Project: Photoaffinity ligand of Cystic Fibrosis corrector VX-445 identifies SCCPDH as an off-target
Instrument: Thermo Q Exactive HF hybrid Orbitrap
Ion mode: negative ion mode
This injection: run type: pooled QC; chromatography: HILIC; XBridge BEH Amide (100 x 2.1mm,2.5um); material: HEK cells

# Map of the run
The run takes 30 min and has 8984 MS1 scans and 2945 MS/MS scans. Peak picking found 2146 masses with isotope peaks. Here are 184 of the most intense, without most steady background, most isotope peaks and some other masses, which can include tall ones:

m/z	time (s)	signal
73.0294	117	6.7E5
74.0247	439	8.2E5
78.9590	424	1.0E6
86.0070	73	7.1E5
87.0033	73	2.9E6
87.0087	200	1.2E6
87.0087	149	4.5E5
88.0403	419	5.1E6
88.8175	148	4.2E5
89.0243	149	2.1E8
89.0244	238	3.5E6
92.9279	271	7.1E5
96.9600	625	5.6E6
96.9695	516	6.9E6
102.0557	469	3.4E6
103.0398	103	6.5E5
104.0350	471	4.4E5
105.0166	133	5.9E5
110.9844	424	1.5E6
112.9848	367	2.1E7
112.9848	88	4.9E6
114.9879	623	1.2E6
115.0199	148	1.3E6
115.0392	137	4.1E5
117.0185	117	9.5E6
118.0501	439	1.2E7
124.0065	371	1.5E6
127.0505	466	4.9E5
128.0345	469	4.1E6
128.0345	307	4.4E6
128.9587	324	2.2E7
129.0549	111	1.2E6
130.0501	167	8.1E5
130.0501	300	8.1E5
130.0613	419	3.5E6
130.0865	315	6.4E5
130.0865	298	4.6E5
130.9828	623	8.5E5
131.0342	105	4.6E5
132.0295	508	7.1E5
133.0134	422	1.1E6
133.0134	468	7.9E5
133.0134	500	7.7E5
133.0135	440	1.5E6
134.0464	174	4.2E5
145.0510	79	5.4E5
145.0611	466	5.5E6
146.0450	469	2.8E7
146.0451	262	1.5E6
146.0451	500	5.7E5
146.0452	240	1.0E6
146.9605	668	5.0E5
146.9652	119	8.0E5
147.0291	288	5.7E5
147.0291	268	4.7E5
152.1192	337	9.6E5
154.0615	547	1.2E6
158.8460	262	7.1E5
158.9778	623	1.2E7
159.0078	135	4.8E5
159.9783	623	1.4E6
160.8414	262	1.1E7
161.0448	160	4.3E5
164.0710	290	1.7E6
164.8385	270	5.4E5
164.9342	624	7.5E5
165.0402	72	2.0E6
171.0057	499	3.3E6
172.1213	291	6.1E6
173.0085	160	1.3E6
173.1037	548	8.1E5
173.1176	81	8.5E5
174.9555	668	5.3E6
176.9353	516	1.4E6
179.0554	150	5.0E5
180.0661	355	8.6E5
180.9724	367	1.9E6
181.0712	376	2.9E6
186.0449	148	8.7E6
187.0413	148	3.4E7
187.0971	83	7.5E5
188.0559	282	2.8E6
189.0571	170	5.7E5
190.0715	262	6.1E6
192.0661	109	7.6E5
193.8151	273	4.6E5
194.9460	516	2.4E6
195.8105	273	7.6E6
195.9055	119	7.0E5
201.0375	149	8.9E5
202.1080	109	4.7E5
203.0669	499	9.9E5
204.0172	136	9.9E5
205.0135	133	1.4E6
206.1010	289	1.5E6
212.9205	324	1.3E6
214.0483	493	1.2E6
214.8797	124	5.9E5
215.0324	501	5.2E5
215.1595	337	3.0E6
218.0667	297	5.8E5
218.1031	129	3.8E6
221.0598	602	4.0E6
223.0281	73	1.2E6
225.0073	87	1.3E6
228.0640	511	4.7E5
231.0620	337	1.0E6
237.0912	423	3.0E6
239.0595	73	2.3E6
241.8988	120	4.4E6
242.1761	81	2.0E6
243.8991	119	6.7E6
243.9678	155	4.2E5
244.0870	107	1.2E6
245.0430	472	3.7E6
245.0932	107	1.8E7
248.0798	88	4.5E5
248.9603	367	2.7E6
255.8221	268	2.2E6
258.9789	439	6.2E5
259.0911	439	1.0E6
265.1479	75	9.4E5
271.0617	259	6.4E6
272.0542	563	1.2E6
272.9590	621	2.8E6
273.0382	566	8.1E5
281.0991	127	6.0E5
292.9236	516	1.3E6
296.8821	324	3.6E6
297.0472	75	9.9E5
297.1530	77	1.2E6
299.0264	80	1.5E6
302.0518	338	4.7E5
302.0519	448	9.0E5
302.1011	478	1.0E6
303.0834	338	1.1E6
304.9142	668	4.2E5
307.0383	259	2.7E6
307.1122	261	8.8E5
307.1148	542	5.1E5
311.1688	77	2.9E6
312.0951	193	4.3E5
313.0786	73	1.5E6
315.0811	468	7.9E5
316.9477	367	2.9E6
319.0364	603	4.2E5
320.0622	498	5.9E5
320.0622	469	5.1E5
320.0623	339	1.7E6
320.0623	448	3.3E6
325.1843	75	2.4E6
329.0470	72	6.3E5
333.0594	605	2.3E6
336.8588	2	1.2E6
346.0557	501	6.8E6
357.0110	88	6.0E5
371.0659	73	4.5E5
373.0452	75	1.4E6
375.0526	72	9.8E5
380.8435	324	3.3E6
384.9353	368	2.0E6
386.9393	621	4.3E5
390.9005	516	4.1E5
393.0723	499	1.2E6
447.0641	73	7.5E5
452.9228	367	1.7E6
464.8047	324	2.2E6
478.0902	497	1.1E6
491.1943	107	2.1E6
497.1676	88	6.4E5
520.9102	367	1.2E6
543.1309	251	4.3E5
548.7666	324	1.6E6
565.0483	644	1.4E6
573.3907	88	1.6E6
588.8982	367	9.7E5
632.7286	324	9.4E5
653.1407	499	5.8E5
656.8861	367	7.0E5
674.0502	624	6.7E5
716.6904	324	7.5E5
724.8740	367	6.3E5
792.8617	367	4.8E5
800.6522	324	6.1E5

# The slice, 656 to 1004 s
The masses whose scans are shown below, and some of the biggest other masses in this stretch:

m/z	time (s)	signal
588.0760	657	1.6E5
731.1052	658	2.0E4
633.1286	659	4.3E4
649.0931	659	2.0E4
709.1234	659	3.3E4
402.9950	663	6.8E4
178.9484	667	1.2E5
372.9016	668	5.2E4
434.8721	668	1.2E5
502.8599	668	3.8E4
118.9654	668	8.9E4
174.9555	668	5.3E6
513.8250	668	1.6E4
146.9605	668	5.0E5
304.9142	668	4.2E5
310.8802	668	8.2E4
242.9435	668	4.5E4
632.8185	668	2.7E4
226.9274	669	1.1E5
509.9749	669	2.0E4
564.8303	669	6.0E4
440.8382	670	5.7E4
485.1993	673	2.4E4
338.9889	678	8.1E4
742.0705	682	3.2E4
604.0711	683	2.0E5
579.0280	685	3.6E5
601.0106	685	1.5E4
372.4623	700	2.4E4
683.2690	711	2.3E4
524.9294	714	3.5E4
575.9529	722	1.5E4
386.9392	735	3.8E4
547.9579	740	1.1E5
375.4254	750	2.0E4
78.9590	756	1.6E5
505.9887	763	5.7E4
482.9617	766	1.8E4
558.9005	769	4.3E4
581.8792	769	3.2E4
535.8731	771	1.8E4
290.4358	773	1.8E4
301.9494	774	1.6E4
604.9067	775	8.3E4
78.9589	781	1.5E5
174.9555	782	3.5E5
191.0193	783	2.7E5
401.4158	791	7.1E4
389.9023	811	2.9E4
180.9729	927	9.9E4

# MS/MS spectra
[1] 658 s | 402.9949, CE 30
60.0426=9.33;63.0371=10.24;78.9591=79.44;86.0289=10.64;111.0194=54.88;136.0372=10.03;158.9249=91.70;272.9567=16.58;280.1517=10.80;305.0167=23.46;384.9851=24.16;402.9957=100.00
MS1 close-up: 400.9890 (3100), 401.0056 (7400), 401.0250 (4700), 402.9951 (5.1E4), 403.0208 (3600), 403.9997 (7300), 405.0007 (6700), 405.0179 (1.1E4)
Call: Level 2: Uridine 5'-diphosphate | C9H14N2O12P2 | [M-H]- | O=c1nc(O)ccn1C1OC(COP(=O)(O)OP(=O)(O)O)C(O)C1O.
Assigned peaks:
- 78.9591 = O3P- metaphosphate
- 111.0194 = C4H3N2O2-
- 305.0167 = C9H10N2O8P- (loss of H3PO4)
- 384.9851 = C9H11N2O11P2- (loss of H2O)
- 402.9957 = C9H13N2O12P2- (precursor)

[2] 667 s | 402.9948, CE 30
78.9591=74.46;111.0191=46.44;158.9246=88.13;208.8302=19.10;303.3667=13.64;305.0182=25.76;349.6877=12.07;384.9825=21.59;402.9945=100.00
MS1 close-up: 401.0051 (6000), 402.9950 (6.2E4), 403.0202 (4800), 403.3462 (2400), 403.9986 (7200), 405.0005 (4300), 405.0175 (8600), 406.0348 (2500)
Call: [M-H]-, C9H14N2O12P2, O=c1nc(O)ccn1C1OC(COP(=O)(O)OP(=O)(O)O)C(O)C1O, Uridine 5'-diphosphate [level 2].
Assigned peaks:
- 78.9591 = O3P- metaphosphate
- 111.0191 = C4H3N2O2-
- 305.0182 = C9H10N2O8P- (loss of H3PO4)
- 384.9825 = C9H11N2O11P2- (loss of H2O)
- 402.9945 = C9H13N2O12P2- (precursor)

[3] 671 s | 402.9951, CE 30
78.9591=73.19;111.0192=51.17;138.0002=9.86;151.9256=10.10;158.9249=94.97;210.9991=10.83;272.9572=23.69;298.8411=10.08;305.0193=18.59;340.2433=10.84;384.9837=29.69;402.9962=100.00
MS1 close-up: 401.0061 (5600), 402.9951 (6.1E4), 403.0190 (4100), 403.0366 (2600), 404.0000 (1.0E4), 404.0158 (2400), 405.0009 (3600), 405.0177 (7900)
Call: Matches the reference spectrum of Uridine 5'-diphosphate. Formula C9H14N2O12P2, ion [M-H]-, structure c1(=O)nc(O)ccn1C1OC(COP(=O)(O)OP(=O)(O)O)C(O)C1O.
Assigned peaks:
- 78.9591 = O3P- metaphosphate
- 111.0192 = C4H3N2O2-
- 272.9572 = C5H7O9P2-
- 305.0193 = C9H10N2O8P- (loss of H3PO4)
- 384.9837 = C9H11N2O11P2- (loss of H2O)
- 402.9962 = C9H13N2O12P2- (precursor)

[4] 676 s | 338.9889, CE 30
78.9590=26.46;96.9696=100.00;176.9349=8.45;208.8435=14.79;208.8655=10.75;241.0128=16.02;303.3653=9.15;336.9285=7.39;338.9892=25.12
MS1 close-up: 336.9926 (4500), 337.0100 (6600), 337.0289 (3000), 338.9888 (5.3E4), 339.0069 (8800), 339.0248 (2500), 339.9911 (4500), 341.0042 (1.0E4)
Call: Ion C6H13O12P2-, likely [M-H]- of C6H14O12P2; structure open. (p = 0.96).
Assigned peaks:
- 78.9590 = O3P-
- 96.9696 = H2O4P-
- 241.0128 = C6H10O8P- (loss of H3PO4)
- 338.9892 = C6H13O12P2- (precursor)

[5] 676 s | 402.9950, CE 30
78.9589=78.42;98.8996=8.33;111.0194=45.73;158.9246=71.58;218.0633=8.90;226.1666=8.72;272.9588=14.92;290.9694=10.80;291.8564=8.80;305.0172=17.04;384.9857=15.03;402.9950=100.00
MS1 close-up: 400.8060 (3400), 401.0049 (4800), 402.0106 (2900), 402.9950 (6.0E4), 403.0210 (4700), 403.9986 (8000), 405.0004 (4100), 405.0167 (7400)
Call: Uridine 5'-diphosphate, C9H14N2O12P2, [M-H]-, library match (level 2). SMILES O=c1nc(O)ccn1C1OC(COP(=O)(O)OP(=O)(O)O)C(O)C1O.
Assigned peaks:
- 78.9589 = O3P- metaphosphate
- 111.0194 = C4H3N2O2-
- 305.0172 = C9H10N2O8P- (loss of H3PO4)
- 384.9857 = C9H11N2O11P2- (loss of H2O)
- 402.9950 = C9H13N2O12P2- (precursor)

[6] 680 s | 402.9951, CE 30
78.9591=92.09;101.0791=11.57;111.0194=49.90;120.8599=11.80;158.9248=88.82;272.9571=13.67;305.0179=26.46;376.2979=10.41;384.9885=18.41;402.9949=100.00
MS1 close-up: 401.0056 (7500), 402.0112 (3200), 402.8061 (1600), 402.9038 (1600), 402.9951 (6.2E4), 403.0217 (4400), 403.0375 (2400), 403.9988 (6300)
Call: C9H14N2O12P2, seen as [M-H]-. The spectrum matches Uridine 5'-diphosphate, O=c1nc(O)ccn1C1OC(COP(=O)(O)OP(=O)(O)O)C(O)C1O (MSI level 2). Regioisomers cannot be ruled out by MS2.
Assigned peaks:
- 78.9591 = O3P- metaphosphate
- 111.0194 = C4H3N2O2-
- 305.0179 = C9H10N2O8P- (loss of H3PO4)
- 402.9949 = C9H13N2O12P2- (precursor)

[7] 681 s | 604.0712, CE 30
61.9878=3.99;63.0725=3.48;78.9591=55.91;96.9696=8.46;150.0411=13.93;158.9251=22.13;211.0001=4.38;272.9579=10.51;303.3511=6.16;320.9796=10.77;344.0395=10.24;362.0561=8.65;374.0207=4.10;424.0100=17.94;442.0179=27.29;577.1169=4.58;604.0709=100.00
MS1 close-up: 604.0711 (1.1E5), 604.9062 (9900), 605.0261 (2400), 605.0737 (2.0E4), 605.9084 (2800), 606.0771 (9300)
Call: Level 2: Guanosine diphosphate mannose | C16H25N5O16P2 | [M-H]- | N=c1nc(O)c2ncn(C3OC(COP(=O)(O)OP(=O)(O)OC4OC(CO)C(O)C(O)C4O)C(O)C3O)c2[nH]1 A positional isomer or stereoisomer could give the same spectrum.
Assigned peaks:
- 78.9591 = O3P-
- 96.9696 = H2O4P-
- 604.0709 = C16H24N5O16P2- (precursor)

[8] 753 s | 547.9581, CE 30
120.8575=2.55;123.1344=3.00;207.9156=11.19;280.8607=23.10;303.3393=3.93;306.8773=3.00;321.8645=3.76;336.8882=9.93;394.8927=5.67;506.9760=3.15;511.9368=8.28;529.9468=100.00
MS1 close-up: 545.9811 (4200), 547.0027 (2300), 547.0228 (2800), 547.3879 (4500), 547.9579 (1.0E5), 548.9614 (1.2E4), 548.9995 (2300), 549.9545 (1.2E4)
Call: Likely inorganic or metal-containing ion. (p = 0.80)

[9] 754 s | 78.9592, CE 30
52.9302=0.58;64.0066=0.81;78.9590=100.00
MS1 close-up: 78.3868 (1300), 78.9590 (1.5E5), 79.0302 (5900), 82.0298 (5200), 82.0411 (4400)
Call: Tentative composition CClO2-. This scan alone may not settle the call.

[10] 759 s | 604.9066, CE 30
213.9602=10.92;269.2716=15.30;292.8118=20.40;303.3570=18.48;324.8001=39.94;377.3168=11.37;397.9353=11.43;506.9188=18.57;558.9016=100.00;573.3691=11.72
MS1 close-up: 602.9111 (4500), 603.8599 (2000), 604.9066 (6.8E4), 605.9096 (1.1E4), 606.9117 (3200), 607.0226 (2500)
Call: Likely inorganic or metal-containing ion. (p = 0.80)

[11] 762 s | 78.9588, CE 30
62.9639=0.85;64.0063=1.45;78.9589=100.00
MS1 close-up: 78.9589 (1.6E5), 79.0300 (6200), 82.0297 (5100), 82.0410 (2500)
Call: Tentative composition CClO2-. This scan alone may not settle the call.

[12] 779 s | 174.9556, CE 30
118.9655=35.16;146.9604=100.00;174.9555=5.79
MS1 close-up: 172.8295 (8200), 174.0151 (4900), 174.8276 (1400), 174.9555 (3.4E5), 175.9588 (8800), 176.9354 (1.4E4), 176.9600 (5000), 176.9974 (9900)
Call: Probably not a sample metabolite as such: calcium adduct ion, CaC3H3O6-. This scan alone may not settle the call. (p = 0.87)

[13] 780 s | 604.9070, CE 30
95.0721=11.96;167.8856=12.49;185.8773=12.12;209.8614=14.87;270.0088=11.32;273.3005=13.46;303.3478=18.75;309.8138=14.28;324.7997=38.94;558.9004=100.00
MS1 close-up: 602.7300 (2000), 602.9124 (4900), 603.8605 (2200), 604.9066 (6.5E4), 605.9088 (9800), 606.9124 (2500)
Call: Likely inorganic or metal-containing ion. (p = 0.80)

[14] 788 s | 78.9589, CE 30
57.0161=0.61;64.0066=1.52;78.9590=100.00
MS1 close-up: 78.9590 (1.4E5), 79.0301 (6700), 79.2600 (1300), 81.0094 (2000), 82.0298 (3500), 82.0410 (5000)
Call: Tentative composition CClO2-. This scan alone may not settle the call.

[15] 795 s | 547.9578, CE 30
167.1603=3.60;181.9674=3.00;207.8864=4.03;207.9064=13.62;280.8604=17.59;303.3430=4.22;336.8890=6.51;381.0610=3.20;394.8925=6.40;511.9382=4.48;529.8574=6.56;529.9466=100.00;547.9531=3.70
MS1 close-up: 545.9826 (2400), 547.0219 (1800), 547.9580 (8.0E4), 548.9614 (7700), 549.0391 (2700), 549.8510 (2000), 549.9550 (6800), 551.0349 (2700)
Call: Likely inorganic or metal-containing ion. (p = 0.80)

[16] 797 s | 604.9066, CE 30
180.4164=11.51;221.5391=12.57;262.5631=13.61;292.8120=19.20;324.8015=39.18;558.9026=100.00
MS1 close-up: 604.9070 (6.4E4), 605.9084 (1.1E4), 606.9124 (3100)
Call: Likely inorganic or metal-containing ion. (p = 0.80)

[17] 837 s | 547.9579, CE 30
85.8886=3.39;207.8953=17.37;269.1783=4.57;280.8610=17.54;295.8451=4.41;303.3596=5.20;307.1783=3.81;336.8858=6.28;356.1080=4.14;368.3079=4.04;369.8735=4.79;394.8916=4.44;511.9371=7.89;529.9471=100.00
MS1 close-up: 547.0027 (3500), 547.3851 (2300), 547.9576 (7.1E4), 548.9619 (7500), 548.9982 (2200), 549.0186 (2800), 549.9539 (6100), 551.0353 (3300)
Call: Likely inorganic or metal-containing ion. (p = 0.80)

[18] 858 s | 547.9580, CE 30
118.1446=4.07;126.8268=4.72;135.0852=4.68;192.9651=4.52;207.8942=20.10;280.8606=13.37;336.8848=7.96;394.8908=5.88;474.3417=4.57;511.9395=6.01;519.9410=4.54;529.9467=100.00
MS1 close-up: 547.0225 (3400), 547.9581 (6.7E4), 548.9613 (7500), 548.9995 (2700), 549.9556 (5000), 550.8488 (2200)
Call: Likely inorganic or metal-containing ion. (p = 0.80)

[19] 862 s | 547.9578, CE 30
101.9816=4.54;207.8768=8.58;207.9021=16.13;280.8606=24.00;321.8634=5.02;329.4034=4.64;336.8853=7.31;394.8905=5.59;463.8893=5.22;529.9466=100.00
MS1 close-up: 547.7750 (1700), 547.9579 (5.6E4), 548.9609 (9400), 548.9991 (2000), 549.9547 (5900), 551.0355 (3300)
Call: Likely inorganic or metal-containing ion. (p = 0.80)

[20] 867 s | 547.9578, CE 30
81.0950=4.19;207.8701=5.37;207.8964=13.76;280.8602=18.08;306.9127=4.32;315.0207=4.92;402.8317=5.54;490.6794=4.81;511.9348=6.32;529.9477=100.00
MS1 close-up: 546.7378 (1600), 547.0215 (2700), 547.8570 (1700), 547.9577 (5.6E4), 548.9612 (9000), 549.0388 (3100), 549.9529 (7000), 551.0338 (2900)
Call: Likely inorganic or metal-containing ion. (p = 0.80)

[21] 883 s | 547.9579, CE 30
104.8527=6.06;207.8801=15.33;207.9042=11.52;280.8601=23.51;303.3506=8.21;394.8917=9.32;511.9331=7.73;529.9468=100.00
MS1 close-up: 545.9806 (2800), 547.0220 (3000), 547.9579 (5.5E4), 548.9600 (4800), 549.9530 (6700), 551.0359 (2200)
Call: Likely inorganic or metal-containing ion. (p = 0.80)

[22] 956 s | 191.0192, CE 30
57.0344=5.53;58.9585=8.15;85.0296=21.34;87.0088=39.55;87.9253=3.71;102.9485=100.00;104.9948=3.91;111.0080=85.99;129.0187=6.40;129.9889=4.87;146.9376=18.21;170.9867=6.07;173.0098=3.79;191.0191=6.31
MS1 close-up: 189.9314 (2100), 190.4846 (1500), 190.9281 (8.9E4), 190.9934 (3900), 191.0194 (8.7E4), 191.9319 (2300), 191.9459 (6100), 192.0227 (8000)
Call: Likely Citric acid, O=C(O)CC(O)(CC(=O)O)C(=O)O (C6H8O7, [M-H]-). (p = 0.82) Class: Carboxylic acids and derivatives. The spectrum may be mixed.
Assigned peaks:
- 57.0344 = C3H5O-
- 85.0296 = C4H5O2-
- 87.0088 = C3H3O3-
- 111.0080 = C5H3O3- (loss of CH4O4)
- 129.0187 = C5H5O4- (loss of CH2O3)
- 191.0191 = C6H7O7- (precursor)
Chance of each structure for C6H8O7 [M-H]-:
- 0.82 Citric acid, O=C(O)CC(O)(CC(=O)O)C(=O)O
- 0.18 none of these

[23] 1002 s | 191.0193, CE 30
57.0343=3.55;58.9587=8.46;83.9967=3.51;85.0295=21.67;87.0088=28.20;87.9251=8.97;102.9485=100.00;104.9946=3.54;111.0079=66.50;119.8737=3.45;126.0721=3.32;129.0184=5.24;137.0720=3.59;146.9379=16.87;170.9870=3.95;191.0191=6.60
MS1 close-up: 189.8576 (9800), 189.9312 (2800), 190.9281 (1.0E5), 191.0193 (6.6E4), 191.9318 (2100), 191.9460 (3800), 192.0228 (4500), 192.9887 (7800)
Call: Likely Citric acid, O=C(O)CC(O)(CC(=O)O)C(=O)O (C6H8O7, [M-H]-). Much of the strong signal is not assigned to this ion. The spectrum may be mixed.

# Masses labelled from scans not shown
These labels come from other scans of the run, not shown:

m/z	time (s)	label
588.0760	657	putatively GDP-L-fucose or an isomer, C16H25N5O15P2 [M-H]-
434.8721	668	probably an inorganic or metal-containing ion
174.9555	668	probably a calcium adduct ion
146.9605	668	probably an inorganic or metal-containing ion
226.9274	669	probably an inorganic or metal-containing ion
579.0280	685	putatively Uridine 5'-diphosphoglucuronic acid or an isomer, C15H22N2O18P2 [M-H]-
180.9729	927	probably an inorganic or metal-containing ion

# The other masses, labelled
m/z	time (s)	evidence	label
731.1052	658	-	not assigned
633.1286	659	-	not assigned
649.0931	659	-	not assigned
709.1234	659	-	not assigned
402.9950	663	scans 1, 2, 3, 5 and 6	putatively Uridine 5'-diphosphate, C9H14N2O12P2 [M-H]-
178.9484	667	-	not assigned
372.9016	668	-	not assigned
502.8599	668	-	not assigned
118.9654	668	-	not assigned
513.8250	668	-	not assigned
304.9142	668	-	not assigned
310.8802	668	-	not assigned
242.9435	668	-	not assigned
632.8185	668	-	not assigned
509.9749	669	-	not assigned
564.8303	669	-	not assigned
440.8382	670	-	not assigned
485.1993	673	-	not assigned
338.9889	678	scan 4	probably C6H14O12P2 [M-H]-
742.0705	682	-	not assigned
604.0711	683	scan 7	putatively Guanosine diphosphate mannose or an isomer, C16H25N5O16P2 [M-H]-
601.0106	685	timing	probably [M+Na-2H]- of the molecule that gives 579.0280 (putatively Uridine 5'-diphosphoglucuronic acid or an isomer)
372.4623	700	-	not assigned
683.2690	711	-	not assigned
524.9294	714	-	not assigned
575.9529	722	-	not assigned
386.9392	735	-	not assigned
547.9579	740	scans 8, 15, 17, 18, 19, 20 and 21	probably an inorganic or metal-containing ion
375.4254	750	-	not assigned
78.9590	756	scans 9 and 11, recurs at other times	tentatively CClO2- (perhaps background, or a peak's tail)
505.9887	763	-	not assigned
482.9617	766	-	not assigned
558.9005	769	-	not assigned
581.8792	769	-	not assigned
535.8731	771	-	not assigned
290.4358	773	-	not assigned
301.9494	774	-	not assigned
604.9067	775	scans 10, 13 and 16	probably an inorganic or metal-containing ion
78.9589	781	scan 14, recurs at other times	tentatively CClO2- (perhaps background, or a peak's tail)
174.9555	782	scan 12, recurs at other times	probably a calcium adduct ion (perhaps background, or a peak's tail)
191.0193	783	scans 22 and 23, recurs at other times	likely Citric acid, C6H8O7 [M-H]- (the spectrum may be mixed) (perhaps background, or a peak's tail)
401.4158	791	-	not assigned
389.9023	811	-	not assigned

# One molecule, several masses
- At 685 s, 2 masses probably come from one molecule, putatively Uridine 5'-diphosphoglucuronic acid or an isomer (C15H22N2O18P2): 579.0280 [M-H]- and 601.0106 [M+Na-2H]-.